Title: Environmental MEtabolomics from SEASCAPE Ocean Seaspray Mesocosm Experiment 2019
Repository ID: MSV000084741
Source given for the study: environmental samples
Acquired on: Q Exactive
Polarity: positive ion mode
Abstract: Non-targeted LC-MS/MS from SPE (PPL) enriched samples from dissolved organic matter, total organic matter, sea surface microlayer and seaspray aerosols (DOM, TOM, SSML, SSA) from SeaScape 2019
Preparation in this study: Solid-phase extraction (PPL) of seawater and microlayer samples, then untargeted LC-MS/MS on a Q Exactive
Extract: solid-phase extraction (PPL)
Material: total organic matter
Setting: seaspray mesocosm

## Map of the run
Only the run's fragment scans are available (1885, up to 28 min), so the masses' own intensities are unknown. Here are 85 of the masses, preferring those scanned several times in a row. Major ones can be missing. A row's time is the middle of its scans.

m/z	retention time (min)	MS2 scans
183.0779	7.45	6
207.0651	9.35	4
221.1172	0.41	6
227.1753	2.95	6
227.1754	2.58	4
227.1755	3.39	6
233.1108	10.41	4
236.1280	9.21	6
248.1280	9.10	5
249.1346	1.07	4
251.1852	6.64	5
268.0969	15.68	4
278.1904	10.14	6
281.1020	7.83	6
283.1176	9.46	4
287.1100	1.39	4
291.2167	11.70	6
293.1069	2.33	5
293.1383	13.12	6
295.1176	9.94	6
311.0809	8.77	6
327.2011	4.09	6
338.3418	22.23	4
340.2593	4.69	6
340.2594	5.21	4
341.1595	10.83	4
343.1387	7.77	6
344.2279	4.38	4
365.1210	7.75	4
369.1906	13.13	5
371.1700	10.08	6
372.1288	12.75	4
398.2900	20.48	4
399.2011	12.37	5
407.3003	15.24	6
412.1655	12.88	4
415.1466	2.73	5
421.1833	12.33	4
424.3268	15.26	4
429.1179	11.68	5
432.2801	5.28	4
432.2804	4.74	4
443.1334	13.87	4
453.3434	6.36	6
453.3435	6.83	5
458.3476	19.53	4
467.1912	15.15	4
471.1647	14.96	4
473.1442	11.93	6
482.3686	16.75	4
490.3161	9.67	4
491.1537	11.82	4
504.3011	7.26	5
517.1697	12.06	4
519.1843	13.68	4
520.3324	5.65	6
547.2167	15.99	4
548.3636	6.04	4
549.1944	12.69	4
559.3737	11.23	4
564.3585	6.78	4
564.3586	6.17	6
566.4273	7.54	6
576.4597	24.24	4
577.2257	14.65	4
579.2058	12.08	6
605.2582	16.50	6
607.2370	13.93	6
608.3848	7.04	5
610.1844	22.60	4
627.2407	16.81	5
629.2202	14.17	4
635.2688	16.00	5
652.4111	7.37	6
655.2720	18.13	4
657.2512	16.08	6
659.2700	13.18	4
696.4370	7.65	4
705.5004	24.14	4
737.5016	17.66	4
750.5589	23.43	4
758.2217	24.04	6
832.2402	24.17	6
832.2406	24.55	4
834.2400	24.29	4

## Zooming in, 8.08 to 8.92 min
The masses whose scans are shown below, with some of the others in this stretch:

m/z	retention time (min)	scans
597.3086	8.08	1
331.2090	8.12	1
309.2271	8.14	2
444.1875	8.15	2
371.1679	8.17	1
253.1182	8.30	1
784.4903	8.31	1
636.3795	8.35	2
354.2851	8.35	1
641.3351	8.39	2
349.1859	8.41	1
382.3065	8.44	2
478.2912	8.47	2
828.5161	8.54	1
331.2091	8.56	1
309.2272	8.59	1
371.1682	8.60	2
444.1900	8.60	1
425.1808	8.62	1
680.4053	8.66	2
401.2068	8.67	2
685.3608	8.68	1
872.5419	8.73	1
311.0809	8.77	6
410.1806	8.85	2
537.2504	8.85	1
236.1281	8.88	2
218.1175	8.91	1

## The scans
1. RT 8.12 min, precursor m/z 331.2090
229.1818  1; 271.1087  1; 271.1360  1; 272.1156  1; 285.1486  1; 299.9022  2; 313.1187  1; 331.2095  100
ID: Ion formula C15H32NaO6+; adduct and structure open. This ion alone may not settle the call.

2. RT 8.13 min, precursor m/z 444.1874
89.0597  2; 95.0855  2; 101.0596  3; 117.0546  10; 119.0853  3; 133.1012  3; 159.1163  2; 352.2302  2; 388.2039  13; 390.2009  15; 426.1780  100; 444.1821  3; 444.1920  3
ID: By mass alone: 117.0546 C5H9O3+. No confident formula. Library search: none.

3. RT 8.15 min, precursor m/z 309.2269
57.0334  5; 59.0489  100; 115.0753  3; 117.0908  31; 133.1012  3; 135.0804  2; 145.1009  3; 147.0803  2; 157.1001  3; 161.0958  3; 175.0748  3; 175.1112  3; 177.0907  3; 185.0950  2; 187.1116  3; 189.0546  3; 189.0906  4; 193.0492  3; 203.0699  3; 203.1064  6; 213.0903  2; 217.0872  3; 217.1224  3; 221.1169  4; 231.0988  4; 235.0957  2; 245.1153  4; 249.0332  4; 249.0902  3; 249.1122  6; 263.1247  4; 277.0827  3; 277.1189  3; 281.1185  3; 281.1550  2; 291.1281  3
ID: Tentatively PPG (5), CC(O)COC(C)COC(C)COC(C)COC(C)CO (C15H32O6, [M+H]+). A better scan would help confirm this.
Ranked candidates for C15H32O6 [M+H]+: PPG (5), CC(O)COC(C)COC(C)COC(C)COC(C)CO: 56%; CC(O)COC(C)COCC(C)OCC(C)OCC(C)O: 5%; none of these: 39%

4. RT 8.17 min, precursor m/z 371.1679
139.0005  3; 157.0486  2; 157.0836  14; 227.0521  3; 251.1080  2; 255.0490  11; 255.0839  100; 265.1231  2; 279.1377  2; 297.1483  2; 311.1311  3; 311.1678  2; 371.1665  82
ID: Likely formula C16H28O8 ([M+Na]+, ion C16H28NaO8+). This ion alone may not settle the call.

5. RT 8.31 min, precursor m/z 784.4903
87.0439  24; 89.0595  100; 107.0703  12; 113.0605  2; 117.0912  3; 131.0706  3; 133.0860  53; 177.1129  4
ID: Fragments: 133.0860 C6H13O3+, 89.0595 C4H9O2+. [M+NH4]+ of C34H70O18, probably HO-PEG17-OH, OCCOCCOCCOCCOCCOCCOCCOCCOCCOCCOCCOCCOCCOCCOCCOCCOCCO.
Ranked candidates for C34H70O18 [M+NH4]+: HO-PEG17-OH, OCCOCCOCCOCCOCCOCCOCCOCCOCCOCCOCCOCCOCCOCCOCCOCCOCCO: 86%; none of these: 14%

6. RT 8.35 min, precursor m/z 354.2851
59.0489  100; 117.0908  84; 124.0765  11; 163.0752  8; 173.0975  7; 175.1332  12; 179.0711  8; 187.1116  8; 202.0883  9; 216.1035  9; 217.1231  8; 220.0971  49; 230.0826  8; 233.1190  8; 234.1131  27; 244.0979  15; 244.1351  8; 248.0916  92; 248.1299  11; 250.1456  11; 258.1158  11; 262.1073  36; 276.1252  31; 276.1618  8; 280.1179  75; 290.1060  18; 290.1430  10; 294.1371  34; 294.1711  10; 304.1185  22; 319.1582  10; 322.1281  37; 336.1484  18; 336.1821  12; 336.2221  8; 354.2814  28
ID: Fragment formulas: 175.1332 C9H19O3+, 117.0908 C6H13O2+, 59.0489 C3H7O+. Likely formula C17H36O6 ([M+NH4]+, ion C17H40NO6+). Some main peaks are unassigned, so the spectrum may be mixed.

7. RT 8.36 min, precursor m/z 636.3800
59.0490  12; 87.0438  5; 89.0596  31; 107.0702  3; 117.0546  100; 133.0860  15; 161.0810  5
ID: [M+NH4]+ of C27H54O15, probably COC(=O)COCCOCCOCCOCCOCCOCCOCCOCCOCCOCCOCCOCCO. Class: Carboxylic acids and derivatives.
Ranked candidates for C27H54O15 [M+NH4]+: COC(=O)COCCOCCOCCOCCOCCOCCOCCOCCOCCOCCOCCOCCO: 74%; O=C(O)CCOCCOCCOCCOCCOCCOCCOCCOCCOCCOCCOCCOCCO: 6%; none of these: 20%

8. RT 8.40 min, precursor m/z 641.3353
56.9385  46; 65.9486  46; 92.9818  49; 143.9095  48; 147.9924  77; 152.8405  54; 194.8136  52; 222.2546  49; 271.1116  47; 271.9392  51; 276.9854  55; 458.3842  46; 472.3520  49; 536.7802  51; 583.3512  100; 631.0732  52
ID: Appears at about the same time as scan 7, and the two masses fit one molecule, C27H54O15, as [M+NH4]+ there and [M+Na]+ here. That would make the ion C27H54NaO15+.

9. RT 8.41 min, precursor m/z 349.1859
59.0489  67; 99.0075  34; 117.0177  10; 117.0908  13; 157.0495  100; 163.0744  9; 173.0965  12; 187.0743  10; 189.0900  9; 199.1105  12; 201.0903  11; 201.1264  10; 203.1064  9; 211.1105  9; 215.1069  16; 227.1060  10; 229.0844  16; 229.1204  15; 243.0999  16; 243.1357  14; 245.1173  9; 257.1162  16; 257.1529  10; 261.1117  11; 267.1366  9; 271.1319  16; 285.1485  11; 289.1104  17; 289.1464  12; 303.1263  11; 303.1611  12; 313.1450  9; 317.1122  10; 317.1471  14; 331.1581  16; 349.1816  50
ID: Peaks explained: 157.0495 C7H9O4+, 59.0489 C3H7O+. Likely formula C16H28O8 ([M+H]+, ion C16H29O8+).

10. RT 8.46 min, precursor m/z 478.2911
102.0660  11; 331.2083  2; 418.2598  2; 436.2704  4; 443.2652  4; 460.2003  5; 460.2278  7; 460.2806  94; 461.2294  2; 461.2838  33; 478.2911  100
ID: Neutral losses: H2O to 460.2806. Likely formula C25H39N3O6 ([M+H]+, ion C25H40N3O6+). A better scan would help confirm this.

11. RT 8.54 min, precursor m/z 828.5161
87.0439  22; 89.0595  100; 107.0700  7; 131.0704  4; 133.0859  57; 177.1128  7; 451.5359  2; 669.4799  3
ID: Tentatively OCCOCCOCCOCCOCCOCCOCCOCCOCCOCCOCCOCCOCCOCCOCCOCCOCCOCCO (C36H74O19, [M+NH4]+). Class: Organooxygen compounds.
Ranked candidates for C36H74O19 [M+NH4]+: OCCOCCOCCOCCOCCOCCOCCOCCOCCOCCOCCOCCOCCOCCOCCOCCOCCOCCO: 69%; none of these: 31%

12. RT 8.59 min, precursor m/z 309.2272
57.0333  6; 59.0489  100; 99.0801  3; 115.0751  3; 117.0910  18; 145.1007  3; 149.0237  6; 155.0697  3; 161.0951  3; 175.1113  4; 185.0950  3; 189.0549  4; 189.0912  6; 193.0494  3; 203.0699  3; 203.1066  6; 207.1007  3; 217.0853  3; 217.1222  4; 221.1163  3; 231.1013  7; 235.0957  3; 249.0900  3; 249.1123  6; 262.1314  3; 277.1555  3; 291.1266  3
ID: Assigned ions: 117.0910 C6H13O2+, 59.0489 C3H7O+, 57.0333 C3H5O+. Likely formula C15H32O6 ([M+H]+, ion C15H33O6+). Class: Organooxygen compounds.
Ranked candidates for C15H32O6 [M+H]+: PPG (5), CC(O)COC(C)COC(C)COC(C)COC(C)CO: 24%; none of these: 76%

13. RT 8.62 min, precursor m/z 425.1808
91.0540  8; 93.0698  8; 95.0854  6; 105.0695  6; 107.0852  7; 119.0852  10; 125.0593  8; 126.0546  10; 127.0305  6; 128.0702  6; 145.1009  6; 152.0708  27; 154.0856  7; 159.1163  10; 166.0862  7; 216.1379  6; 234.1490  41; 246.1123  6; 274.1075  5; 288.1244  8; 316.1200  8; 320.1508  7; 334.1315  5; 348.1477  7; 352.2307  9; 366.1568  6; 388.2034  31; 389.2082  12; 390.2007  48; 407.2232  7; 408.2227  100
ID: By mass alone: 159.1163 C12H15+, 152.0708 C8H10NO2+, 126.0546 C6H8NO2+, 125.0593 C7H9O2+, 119.0852 C9H11+. No confident formula. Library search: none.

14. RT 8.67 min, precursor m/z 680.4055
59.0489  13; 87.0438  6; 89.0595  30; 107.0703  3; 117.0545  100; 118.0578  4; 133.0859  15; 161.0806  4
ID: Assigned ions: 117.0545 C5H9O3+, 89.0595 C4H9O2+. Tentatively COC(=O)COCCOCCOCCOCCOCCOCCOCCOCCOCCOCCOCCOCCOCCO (C29H58O16, [M+NH4]+). Class: Carboxylic acids and derivatives.
Ranked candidates for C29H58O16 [M+NH4]+: COC(=O)COCCOCCOCCOCCOCCOCCOCCOCCOCCOCCOCCOCCOCCO: 68%; O=C(O)CCOCCOCCOCCOCCOCCOCCOCCOCCOCCOCCOCCOCCOCCO: 3%; none of these: 29%

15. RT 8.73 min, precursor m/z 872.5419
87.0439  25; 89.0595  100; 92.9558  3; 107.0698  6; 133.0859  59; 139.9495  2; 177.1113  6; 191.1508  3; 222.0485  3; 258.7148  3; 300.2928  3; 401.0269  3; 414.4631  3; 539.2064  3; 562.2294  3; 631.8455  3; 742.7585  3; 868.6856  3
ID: Fragment formulas: 177.1113 C8H17O4+, 133.0859 C6H13O3+, 107.0698 C4H11O3+, 89.0595 C4H9O2+, 87.0439 C4H7O2+. [M+NH4]+ of C38H78O20, probably OCCOCCOCCOCCOCCOCCOCCOCCOCCOCCOCCOCCOCCOCCOCCOCCOCCOCCOCCO. Class: Organooxygen compounds.
Ranked candidates for C38H78O20 [M+NH4]+: OCCOCCOCCOCCOCCOCCOCCOCCOCCOCCOCCOCCOCCOCCOCCOCCOCCOCCOCCO: 72%; none of these: 28%

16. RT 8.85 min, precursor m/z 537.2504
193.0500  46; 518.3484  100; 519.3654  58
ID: Tentative composition C22H42NaO13+. This ion alone may not settle the call.

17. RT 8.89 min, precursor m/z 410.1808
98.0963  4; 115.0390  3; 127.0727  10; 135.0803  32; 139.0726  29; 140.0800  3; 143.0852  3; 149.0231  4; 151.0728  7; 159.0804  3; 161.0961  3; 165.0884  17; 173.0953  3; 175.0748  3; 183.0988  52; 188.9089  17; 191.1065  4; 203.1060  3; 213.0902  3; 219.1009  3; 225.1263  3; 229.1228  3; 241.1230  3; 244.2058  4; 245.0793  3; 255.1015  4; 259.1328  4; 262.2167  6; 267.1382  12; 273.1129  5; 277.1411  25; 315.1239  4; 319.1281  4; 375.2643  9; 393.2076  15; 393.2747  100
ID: Tentative composition C20H28NO8+. This ion alone may not settle the call. Some main peaks are unassigned, so the spectrum may be mixed.

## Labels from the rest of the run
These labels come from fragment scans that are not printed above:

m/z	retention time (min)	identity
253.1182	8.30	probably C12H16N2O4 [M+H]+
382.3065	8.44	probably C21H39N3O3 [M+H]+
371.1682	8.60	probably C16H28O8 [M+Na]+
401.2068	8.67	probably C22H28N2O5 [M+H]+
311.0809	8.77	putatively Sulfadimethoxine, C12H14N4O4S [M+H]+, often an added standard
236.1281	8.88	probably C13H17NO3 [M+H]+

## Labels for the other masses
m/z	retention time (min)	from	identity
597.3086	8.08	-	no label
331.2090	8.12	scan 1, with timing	probably [M+Na]+ of the molecule that gives 309.2271 (tentatively PPG (5)), usually a lab contaminant
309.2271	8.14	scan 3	tentatively PPG (5), C15H32O6 [M+H]+, usually a lab contaminant
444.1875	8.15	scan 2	no label
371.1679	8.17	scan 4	probably C16H28O8 [M+Na]+
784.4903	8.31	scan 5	likely HO-PEG17-OH, C34H70O18 [M+NH4]+, usually a lab contaminant
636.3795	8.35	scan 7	likely COC(=O)COCCOCCOCCOCCOCCOCCOCCOCCOCCOCCOCCOCCO, C27H54O15 [M+NH4]+, usually a lab contaminant
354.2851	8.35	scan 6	probably C17H36O6 [M+NH4]+ (the spectrum may be mixed)
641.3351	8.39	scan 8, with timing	probably [M+Na]+ of the molecule that gives 636.3795 (C27H54O15), usually a lab contaminant
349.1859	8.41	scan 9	probably C16H28O8 [M+H]+
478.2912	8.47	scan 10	probably C25H39N3O6 [M+H]+
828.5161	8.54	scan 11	tentatively OCCOCCOCCOCCOCCOCCOCCOCCOCCOCCOCCOCCOCCOCCOCCOCCOCCOCCO, C36H74O19 [M+NH4]+, usually a lab contaminant
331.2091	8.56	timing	probably [M+Na]+ of the molecule that gives 309.2272 (C15H32O6)
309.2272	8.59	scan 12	probably C15H32O6 [M+H]+
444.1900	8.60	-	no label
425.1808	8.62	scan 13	no label
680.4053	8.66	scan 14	tentatively COC(=O)COCCOCCOCCOCCOCCOCCOCCOCCOCCOCCOCCOCCOCCO, C29H58O16 [M+NH4]+, usually a lab contaminant
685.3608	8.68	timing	probably [M+Na]+ of the molecule that gives 680.4053 (C29H58O16), usually a lab contaminant
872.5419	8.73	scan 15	likely OCCOCCOCCOCCOCCOCCOCCOCCOCCOCCOCCOCCOCCOCCOCCOCCOCCOCCOCCO, C38H78O20 [M+NH4]+, usually a lab contaminant
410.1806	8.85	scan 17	tentatively C20H28NO8+ (the spectrum may be mixed)
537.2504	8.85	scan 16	tentatively C22H42NaO13+
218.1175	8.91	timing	probably [M+H-H2O]+ of the molecule that gives 236.1281 (C13H17NO3)

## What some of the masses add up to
- At 8.14 min, 2 masses probably come from one molecule, tentatively PPG (5) (C15H32O6), usually a lab contaminant: 309.2271 [M+H]+ and 331.2090 [M+Na]+.
- At 8.35 min, 2 masses probably come from one molecule, likely COC(=O)COCCOCCOCCOCCOCCOCCOCCOCCOCCOCCOCCOCCO (C27H54O15), usually a lab contaminant: 636.3795 [M+NH4]+ and 641.3351 [M+Na]+.
- At 8.59 min, 2 masses probably come from one molecule, C15H32O6: 309.2272 [M+H]+ and 331.2091 [M+Na]+.
- At 8.66 min, 2 masses probably come from one molecule, tentatively COC(=O)COCCOCCOCCOCCOCCOCCOCCOCCOCCOCCOCCOCCOCCO (C29H58O16), usually a lab contaminant: 680.4053 [M+NH4]+ and 685.3608 [M+Na]+.
- At 8.88 min, 2 masses probably come from one molecule, C13H17NO3: 236.1281 [M+H]+ and 218.1175 [M+H-H2O]+.